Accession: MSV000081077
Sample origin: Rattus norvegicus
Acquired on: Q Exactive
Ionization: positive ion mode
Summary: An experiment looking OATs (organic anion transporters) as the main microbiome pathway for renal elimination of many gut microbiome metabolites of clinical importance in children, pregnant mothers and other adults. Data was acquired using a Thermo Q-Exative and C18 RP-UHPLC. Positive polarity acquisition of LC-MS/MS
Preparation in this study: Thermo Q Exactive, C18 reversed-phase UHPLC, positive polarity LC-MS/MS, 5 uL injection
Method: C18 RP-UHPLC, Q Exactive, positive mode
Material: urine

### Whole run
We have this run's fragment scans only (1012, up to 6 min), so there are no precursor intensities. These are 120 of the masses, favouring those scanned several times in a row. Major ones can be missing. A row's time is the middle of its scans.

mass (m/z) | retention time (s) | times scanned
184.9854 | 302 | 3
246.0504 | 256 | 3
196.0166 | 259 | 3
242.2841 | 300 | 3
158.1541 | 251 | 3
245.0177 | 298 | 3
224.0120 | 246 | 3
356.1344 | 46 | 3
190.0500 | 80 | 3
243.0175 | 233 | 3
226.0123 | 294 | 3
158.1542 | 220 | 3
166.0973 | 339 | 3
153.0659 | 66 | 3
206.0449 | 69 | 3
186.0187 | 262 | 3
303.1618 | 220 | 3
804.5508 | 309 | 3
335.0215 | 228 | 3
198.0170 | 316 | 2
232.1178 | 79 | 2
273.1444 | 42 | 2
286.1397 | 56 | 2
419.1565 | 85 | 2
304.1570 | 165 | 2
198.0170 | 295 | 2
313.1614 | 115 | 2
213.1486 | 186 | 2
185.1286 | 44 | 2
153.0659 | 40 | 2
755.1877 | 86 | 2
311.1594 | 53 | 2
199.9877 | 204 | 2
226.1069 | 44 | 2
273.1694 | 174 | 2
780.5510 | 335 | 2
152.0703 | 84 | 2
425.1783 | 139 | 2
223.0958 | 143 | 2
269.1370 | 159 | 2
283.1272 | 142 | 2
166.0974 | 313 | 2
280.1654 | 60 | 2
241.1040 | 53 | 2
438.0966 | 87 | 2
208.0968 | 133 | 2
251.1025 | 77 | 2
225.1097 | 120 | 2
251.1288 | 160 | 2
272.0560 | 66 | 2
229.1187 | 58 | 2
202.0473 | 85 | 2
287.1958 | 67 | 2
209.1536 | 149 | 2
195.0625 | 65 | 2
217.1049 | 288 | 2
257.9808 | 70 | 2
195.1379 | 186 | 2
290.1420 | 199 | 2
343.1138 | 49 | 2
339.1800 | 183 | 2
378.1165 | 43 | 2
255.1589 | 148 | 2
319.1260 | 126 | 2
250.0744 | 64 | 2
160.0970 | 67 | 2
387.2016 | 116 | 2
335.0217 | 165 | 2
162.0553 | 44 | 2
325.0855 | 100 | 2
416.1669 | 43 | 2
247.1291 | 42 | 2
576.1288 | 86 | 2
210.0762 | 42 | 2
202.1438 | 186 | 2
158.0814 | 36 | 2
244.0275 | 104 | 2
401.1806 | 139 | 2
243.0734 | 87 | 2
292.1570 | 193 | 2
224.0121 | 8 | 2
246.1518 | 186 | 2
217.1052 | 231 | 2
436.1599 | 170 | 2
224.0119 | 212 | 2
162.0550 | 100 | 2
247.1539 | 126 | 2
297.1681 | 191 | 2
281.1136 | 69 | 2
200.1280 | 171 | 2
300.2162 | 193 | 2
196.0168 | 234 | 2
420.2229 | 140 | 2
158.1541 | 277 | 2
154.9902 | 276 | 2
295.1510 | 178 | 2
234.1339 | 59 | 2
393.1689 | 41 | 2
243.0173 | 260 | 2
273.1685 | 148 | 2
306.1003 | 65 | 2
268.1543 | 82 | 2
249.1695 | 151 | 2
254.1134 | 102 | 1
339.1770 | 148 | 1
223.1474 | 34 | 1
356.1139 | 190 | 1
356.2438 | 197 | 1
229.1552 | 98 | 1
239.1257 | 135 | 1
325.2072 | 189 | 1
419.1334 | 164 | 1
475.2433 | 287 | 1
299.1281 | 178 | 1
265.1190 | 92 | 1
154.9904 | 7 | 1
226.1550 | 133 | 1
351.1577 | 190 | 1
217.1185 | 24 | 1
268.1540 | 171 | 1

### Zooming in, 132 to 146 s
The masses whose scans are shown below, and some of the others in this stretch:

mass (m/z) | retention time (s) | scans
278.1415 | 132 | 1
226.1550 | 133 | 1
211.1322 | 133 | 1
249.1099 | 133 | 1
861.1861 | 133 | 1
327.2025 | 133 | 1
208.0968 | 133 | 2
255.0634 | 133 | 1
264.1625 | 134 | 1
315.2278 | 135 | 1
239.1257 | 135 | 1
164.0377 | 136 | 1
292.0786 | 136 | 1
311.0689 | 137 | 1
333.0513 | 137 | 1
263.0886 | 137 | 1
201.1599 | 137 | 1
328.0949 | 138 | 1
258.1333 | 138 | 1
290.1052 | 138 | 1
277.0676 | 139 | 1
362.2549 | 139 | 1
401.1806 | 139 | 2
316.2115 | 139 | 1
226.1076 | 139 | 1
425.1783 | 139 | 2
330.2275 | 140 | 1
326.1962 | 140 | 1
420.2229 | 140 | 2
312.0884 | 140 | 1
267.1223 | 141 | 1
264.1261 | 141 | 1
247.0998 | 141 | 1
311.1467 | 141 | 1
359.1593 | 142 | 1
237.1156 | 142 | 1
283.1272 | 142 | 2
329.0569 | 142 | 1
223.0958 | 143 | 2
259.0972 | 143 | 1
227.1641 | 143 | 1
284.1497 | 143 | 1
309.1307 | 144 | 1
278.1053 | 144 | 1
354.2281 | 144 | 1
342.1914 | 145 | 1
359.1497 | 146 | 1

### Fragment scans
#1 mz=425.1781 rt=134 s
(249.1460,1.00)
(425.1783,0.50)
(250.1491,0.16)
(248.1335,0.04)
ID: Likely formula C19H30O9 ([M+Na]+, ion C19H30NaO9+).
Annotated peaks:
249.1460 C13H22NaO3+
425.1783 C19H30NaO9+ precursor

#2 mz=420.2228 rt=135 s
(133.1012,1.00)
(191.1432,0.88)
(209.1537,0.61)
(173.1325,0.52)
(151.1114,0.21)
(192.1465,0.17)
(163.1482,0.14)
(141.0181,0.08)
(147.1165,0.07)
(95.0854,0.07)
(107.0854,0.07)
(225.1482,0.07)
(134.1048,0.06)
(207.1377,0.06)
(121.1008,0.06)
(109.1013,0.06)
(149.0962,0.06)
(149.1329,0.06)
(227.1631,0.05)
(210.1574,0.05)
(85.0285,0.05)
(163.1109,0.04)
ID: Appears at about the same time as scan 1, and together they fit one molecule, C19H30O9, as [M+Na]+ there and [M+NH4]+ here. That would make the ion C19H34NO9+.
Annotated peaks:
85.0285 C4H5O2+
95.0854 C7H11+
107.0854 C8H11+
109.1013 C8H13+
121.1008 C9H13+
133.1012 C10H13+
141.0181 C6H5O4+
147.1165 C11H15+
149.0962 C10H13O+
149.1329 C11H17+
151.1114 C10H15O+
163.1109 C11H15O+
163.1482 C12H19+
173.1325 C13H17+
191.1432 C13H19O+
207.1377 C13H19O2+
209.1537 C13H21O2+
225.1482 C13H21O3+
227.1631 C13H23O3+

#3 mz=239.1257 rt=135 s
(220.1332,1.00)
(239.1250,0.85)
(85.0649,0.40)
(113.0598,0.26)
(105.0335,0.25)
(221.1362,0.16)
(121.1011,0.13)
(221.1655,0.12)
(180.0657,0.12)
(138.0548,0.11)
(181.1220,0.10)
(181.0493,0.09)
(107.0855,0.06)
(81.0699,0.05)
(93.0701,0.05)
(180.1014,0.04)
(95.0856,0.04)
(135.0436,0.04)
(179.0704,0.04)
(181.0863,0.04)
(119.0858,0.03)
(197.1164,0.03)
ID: Best ion formula, uncertain: C11H20NaO4+. The call may need more than this one scan.

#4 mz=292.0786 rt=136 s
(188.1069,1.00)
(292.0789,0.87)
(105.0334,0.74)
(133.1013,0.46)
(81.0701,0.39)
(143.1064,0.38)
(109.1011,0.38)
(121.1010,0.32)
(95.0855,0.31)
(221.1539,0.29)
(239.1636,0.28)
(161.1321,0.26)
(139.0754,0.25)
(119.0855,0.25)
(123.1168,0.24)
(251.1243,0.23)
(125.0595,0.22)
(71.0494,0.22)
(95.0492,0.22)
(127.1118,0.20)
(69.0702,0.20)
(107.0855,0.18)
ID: Likely formula C12H15NO6 ([M+Na]+, ion C12H15NNaO6+). Another ion of the same compound would help confirm this.
Annotated peaks:
69.0702 C5H9+
71.0494 C4H7O+
81.0701 C6H9+
95.0492 C6H7O+
95.0855 C7H11+
105.0334 C7H5O+
107.0855 C8H11+
109.1011 C8H13+
119.0855 C9H11+
121.1010 C9H13+
123.1168 C9H15+
125.0595 C7H9O2+
133.1013 C10H13+
139.0754 C8H11O2+
292.0789 C12H15NNaO6+ precursor

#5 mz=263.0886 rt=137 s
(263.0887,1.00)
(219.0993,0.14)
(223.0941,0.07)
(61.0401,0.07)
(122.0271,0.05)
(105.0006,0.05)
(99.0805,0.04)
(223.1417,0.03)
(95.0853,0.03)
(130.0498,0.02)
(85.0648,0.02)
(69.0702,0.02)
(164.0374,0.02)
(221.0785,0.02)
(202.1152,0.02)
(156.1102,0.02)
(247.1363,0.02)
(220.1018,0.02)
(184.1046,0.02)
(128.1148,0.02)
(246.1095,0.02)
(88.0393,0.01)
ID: Ion formula C12H16NaO5+; adduct and structure open. Another ion of the same compound would help confirm this.

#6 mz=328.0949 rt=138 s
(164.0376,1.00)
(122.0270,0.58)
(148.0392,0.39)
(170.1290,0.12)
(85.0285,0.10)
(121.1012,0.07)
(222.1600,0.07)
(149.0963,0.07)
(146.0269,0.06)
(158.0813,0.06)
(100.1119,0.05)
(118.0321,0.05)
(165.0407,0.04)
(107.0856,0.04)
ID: Likely formula C13H14N2O5S ([M+NH4]+, ion C13H18N3O5S+). Another ion of the same compound would help confirm this.
Annotated peaks:
85.0285 C4H5O2+
100.1119 C6H14N+
118.0321 C4H8NOS+
121.1012 C9H13+
122.0270 C3H8NO2S+
146.0269 C5H8NO2S+
148.0392 C8H6NO2+
149.0963 C10H13O+
158.0813 C7H12NO3+
164.0376 C5H10NO3S+

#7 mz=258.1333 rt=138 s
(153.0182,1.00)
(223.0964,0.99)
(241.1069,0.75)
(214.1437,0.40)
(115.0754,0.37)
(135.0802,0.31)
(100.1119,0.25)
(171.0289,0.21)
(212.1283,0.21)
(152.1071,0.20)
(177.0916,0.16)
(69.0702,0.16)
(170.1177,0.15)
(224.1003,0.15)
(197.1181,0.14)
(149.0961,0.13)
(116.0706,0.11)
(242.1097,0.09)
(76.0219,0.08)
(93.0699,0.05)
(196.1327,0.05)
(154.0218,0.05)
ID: Ion formula C12H20NO5+; adduct and structure open.
Annotated peaks:
69.0702 C5H9+
93.0699 C7H9+
115.0754 C6H11O2+
135.0802 C9H11O+
149.0961 C10H13O+
152.1071 C9H14NO+
170.1177 C9H16NO2+ loss of C3H4O3
171.0289 C7H7O5+ loss of C5H13N
177.0916 C11H13O2+
196.1327 C11H18NO2+ loss of CH2O3
197.1181 C11H17O3+ loss of CH3NO2
212.1283 C11H18NO3+ loss of CH2O2
214.1437 C11H20NO3+ loss of CO2
223.0964 C12H15O4+ loss of H2O + NH3
241.1069 C12H17O5+ loss of NH3

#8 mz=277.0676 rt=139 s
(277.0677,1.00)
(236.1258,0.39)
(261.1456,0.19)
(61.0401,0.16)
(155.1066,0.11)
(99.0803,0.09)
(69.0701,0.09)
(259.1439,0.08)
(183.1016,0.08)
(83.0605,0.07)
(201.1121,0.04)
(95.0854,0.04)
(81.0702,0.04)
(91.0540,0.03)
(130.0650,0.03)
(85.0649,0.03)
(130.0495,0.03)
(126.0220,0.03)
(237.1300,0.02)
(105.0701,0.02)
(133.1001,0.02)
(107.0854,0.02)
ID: Low-mass fragments fit 130.0650 C9H8N+, 130.0495 C5H8NO3+, 107.0854 C8H11+, 105.0701 C8H9+, 95.0854 C7H11+, 91.0540 C7H7+, 85.0649 C5H9O+, 83.0605 C4H7N2+, 81.0702 C6H9+, 69.0701 C5H9+. No formula scored well. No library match.

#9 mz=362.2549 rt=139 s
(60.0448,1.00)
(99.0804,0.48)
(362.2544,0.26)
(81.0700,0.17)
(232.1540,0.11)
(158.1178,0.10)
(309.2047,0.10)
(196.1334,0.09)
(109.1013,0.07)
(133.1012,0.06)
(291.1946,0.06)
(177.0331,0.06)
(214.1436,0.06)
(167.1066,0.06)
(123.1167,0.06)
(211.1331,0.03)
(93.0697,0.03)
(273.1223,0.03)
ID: Ranked ion formulas (unconfirmed): C18H36NO6+, score 0.87. Top candidate: [M+H]+ of C18H35NO6. Assuming C18H36NO6+: assigned product ions: 309.2047 C18H29O4+, 291.1946 C18H27O3+, 232.1540 C11H22NO4+, 214.1436 C11H20NO3+, 196.1334 C11H18NO2+, 167.1066 C10H15O2+, 158.1178 C8H16NO2+, 133.1012 C10H13+, 123.1167 C9H15+, 109.1013 C8H13+, 99.0804 C6H11O+, 81.0700 C6H9+, 60.0448 C2H6NO+. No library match.

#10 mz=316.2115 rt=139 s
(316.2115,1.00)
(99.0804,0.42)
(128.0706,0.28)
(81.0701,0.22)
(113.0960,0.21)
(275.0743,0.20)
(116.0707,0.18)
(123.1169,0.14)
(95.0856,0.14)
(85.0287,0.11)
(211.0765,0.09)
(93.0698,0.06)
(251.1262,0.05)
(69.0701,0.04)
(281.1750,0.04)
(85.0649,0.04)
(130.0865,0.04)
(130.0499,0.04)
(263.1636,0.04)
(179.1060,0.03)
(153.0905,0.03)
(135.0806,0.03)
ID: Likely formula C16H29NO5 ([M+H]+, ion C16H30NO5+).
Annotated peaks:
69.0701 C5H9+
81.0701 C6H9+
85.0287 C4H5O2+
85.0649 C5H9O+
93.0698 C7H9+
95.0856 C7H11+
99.0804 C6H11O+
113.0960 C7H13O+
116.0707 C5H10NO2+
123.1169 C9H15+
128.0706 C6H10NO2+
130.0499 C5H8NO3+
130.0865 C6H12NO2+
135.0806 C9H11O+
153.0905 C9H13O2+
263.1636 C16H23O3+ loss of 2 H2O + NH3
281.1750 C16H25O4+ loss of H2O + NH3
316.2115 C16H30NO5+ precursor

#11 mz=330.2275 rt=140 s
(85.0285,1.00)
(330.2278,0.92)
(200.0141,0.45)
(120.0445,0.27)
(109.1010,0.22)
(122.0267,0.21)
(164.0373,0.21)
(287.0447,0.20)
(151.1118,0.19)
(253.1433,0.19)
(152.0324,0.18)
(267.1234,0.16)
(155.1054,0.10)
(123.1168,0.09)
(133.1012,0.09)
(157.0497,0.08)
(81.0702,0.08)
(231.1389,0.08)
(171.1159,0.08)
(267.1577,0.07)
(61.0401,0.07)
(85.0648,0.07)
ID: Best ion formula, uncertain: C17H32NO5+. Likely class: Fatty Acyls.
Annotated peaks:
81.0702 C6H9+
85.0285 C4H5O2+
85.0648 C5H9O+
109.1010 C8H13+
120.0445 C7H6NO+
123.1168 C9H15+
133.1012 C10H13+
151.1118 C10H15O+
157.0497 C7H9O4+
171.1159 C13H15+
231.1389 C15H19O2+
253.1433 C14H21O4+
330.2278 C17H32NO5+ precursor

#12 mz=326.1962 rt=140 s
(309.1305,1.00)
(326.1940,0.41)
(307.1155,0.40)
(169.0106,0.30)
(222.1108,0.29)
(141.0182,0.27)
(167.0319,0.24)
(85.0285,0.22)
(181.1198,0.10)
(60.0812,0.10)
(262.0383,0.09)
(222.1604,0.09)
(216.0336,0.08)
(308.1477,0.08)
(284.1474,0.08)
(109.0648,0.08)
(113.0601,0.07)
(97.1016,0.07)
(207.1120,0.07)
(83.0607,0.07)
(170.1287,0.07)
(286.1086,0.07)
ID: Best ion formula, uncertain: C17H28NO5+. Another ion of the same compound would help confirm this.

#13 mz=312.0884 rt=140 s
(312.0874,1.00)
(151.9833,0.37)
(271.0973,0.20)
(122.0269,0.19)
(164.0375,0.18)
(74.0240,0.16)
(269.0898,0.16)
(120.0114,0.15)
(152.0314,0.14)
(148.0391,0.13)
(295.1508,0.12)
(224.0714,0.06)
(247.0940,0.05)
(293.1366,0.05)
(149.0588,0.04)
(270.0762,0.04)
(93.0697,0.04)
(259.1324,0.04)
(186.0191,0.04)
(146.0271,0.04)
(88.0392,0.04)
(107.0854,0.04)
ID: Likely formula C12H19NO5S ([M+Na]+, ion C12H19NNaO5S+). Likely class: Carboxylic acids and derivatives. Another ion of the same compound would help confirm this.
Annotated peaks:
74.0240 C2H4NO2+
88.0392 C3H6NO2+
93.0697 C7H9+
107.0854 C8H11+
120.0114 C3H6NO2S+
122.0269 C3H8NO2S+
146.0271 C5H8NO2S+
148.0391 C8H6NO2+
152.0314 C5H7NNaO3+
164.0375 C5H10NO3S+
186.0191 C5H9NNaO3S+
224.0714 C9H15NNaO2S+ loss of C3H4O3
247.0940 C12H16NaO4+ loss of H3NOS
270.0762 C10H17NNaO4S+ loss of C2H2O
312.0874 C12H19NNaO5S+ precursor

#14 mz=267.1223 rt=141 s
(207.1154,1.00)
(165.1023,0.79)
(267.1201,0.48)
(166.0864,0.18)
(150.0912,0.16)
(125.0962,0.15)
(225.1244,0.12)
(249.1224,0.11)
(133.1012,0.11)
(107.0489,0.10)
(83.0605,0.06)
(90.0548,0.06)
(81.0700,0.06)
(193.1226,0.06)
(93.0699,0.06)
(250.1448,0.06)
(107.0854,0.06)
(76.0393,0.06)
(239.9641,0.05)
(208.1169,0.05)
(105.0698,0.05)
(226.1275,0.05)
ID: Best ion formula, uncertain: C14H19O5+. Another ion of the same compound would help confirm this. Much of the strong signal is not assigned to this ion.

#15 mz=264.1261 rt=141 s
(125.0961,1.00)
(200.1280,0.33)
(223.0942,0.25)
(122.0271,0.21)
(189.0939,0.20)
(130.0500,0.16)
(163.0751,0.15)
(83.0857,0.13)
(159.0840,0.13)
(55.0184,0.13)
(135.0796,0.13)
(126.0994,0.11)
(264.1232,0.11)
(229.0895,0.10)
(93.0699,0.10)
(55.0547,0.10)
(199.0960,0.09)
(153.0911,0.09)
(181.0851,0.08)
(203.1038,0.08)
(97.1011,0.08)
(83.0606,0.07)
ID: Likely formula C11H21NO4S ([M+H]+, ion C11H22NO4S+). Likely class: Carboxylic acids and derivatives. A better scan would help confirm this.
Annotated peaks:
55.0184 C3H3O+
55.0547 C4H7+
83.0857 C6H11+
93.0699 C7H9+
97.1011 C7H13+
122.0271 C3H8NO2S+
125.0961 C8H13O+
130.0500 C5H8NO3+
135.0796 C9H11O+
153.0911 C9H13O2+
159.0840 C8H15OS+
163.0751 C10H11O2+
181.0851 C10H13O3+
189.0939 C9H17O2S+ loss of C2H5NO2
199.0960 C10H15O4+
200.1280 C10H18NO3+ loss of CH4OS
229.0895 C11H17O3S+ loss of H2O + NH3

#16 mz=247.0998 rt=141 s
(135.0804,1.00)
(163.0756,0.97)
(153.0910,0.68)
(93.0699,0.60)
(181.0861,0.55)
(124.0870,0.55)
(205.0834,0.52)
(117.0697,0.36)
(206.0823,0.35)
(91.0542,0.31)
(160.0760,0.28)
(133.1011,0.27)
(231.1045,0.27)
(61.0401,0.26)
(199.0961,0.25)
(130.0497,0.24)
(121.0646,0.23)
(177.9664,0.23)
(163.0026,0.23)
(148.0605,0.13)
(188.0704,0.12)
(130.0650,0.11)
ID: Elutes with scan 15, and together they fit one molecule, C11H21NO4S, as [M+H]+ there and [M+H-NH3]+ here. That would make the ion C11H19O4S+.
Annotated peaks:
91.0542 C7H7+
93.0699 C7H9+
117.0697 C9H9+
121.0646 C8H9O+
133.1011 C10H13+
135.0804 C9H11O+
153.0910 C9H13O2+ loss of C2H6O2S
163.0756 C10H11O2+
181.0861 C10H13O3+
199.0961 C10H15O4+ loss of CH4S

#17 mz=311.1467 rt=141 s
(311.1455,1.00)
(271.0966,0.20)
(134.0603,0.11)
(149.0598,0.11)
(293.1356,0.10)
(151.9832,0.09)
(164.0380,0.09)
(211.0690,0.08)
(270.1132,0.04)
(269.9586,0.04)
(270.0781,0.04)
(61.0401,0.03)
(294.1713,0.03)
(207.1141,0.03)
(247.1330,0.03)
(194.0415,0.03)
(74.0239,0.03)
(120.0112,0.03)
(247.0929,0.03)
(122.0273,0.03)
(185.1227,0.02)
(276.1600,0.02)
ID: Ion formula C14H24NaO6+; adduct and structure open. A better scan would help confirm this.

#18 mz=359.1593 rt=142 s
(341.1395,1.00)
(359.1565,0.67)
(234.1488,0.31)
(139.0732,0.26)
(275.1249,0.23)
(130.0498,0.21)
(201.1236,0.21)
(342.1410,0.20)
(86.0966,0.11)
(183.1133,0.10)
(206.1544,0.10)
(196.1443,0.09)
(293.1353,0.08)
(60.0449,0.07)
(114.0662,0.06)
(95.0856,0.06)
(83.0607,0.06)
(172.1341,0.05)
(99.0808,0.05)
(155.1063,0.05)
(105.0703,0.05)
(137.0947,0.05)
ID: Low-mass fragments fit 172.1341 C9H18NO2+, 130.0498 C5H8NO3+, 114.0662 C4H8N3O+, 105.0703 C8H9+, 99.0808 C6H11O+, 95.0856 C7H11+, 86.0966 C5H12N+, 83.0607 C4H7N2+, 60.0449 C2H6NO+. No formula scored well. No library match.

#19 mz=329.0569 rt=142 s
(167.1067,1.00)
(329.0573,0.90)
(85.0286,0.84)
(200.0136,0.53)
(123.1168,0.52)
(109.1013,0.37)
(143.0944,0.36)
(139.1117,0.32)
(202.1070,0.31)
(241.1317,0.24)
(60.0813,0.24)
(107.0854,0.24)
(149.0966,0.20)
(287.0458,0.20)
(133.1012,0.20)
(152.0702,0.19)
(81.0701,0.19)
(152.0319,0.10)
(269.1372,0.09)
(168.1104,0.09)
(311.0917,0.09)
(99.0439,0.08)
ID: Ion formula C14H14N2NaO4S+; adduct and structure open. Another ion of the same compound would help confirm this.

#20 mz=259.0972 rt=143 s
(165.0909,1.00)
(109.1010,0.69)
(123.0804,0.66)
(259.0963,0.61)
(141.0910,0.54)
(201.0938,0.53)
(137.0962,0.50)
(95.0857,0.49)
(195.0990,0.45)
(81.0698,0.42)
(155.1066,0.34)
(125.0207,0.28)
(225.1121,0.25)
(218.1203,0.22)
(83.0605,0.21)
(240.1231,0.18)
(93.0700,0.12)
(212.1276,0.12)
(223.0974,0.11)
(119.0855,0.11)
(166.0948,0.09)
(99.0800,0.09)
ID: Likely formula C10H20O4S ([M+Na]+, ion C10H20NaO4S+). Another ion of the same compound would help confirm this.
Annotated peaks:
81.0698 C6H9+
93.0700 C7H9+
95.0857 C7H11+
99.0800 C6H11O+
109.1010 C8H13+
119.0855 C9H11+
123.0804 C8H11O+
125.0207 C4H6NaO3+
137.0962 C9H13O+
141.0910 C8H13O2+
155.1066 C9H15O2+
165.0909 C10H13O2+
195.0990 C9H16NaO3+ loss of CH4OS
201.0938 C10H17O2S+
259.0963 C10H20NaO4S+ precursor

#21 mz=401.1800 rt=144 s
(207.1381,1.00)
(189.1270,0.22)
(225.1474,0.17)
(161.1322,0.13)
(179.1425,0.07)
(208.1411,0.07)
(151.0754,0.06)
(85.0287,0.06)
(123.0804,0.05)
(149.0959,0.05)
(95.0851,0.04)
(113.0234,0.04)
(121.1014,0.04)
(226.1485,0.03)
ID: Ion formula C19H29O9+; adduct and structure open.
Annotated peaks:
85.0287 C4H5O2+
95.0851 C7H11+
113.0234 C5H5O3+
121.1014 C9H13+
123.0804 C8H11O+
149.0959 C10H13O+
151.0754 C9H11O2+
161.1322 C12H17+
179.1425 C12H19O+
189.1270 C13H17O+
207.1381 C13H19O2+

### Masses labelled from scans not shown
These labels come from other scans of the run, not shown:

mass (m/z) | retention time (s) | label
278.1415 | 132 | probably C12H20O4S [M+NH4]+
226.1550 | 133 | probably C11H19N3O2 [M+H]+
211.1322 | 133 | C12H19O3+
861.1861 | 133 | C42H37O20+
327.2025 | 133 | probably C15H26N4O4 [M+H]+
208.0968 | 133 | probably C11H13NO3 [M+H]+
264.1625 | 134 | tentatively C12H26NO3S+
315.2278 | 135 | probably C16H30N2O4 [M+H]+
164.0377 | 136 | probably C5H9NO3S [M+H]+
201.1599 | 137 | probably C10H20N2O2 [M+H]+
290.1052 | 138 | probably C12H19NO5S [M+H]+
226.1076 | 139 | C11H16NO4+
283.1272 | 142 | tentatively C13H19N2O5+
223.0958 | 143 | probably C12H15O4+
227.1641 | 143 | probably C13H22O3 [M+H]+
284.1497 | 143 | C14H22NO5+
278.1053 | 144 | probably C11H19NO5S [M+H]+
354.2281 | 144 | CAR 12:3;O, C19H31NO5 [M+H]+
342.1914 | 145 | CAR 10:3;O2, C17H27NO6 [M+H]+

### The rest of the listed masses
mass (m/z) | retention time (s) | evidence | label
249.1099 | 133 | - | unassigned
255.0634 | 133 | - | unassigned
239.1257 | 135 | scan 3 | tentatively C11H20NaO4+
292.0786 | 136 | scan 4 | probably C12H15NO6 [M+Na]+
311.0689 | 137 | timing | probably [M+H]+ of the molecule that gives 328.0949 (C13H14N2O5S)
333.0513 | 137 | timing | probably [M+Na]+ of the molecule that gives 328.0949 (C13H14N2O5S)
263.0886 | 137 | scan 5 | probably C12H16NaO5+
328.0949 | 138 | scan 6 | probably C13H14N2O5S [M+NH4]+
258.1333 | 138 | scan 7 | C12H20NO5+
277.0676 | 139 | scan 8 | unassigned
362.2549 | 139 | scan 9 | unassigned
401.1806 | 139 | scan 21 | C19H29O9+
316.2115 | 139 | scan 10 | probably C16H29NO5 [M+H]+
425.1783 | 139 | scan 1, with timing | probably [M+Na]+ of the molecule that gives 420.2229 (C19H30O9)
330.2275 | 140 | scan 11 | tentatively C17H32NO5+
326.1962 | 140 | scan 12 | tentatively C17H28NO5+
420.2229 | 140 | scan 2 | probably C19H30O9 [M+NH4]+
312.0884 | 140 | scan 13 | probably C12H19NO5S [M+Na]+
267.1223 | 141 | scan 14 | tentatively C14H19O5+ (the spectrum may be mixed)
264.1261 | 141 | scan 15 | probably C11H21NO4S [M+H]+
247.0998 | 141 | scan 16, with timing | probably [M+H-NH3]+ of the molecule that gives 264.1261 (C11H21NO4S)
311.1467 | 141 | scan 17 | probably C14H24NaO6+
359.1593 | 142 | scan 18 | unassigned
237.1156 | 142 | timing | probably [M+H]+ of the molecule that gives 259.0972 (C10H20O4S)
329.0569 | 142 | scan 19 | probably C14H14N2NaO4S+
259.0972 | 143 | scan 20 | probably C10H20O4S [M+Na]+
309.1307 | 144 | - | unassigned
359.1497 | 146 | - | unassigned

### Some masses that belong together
- At 138 s, 3 masses probably come from one molecule, C13H14N2O5S: 328.0949 [M+NH4]+, 311.0689 [M+H]+ and 333.0513 [M+Na]+.
- At 140 s, 2 masses probably come from one molecule, C19H30O9: 420.2229 [M+NH4]+ and 425.1783 [M+Na]+.
- At 141 s, 2 masses probably come from one molecule, C11H21NO4S: 264.1261 [M+H]+ and 247.0998 [M+H-NH3]+.
- At 143 s, 2 masses probably come from one molecule, C10H20O4S: 259.0972 [M+Na]+ and 237.1156 [M+H]+.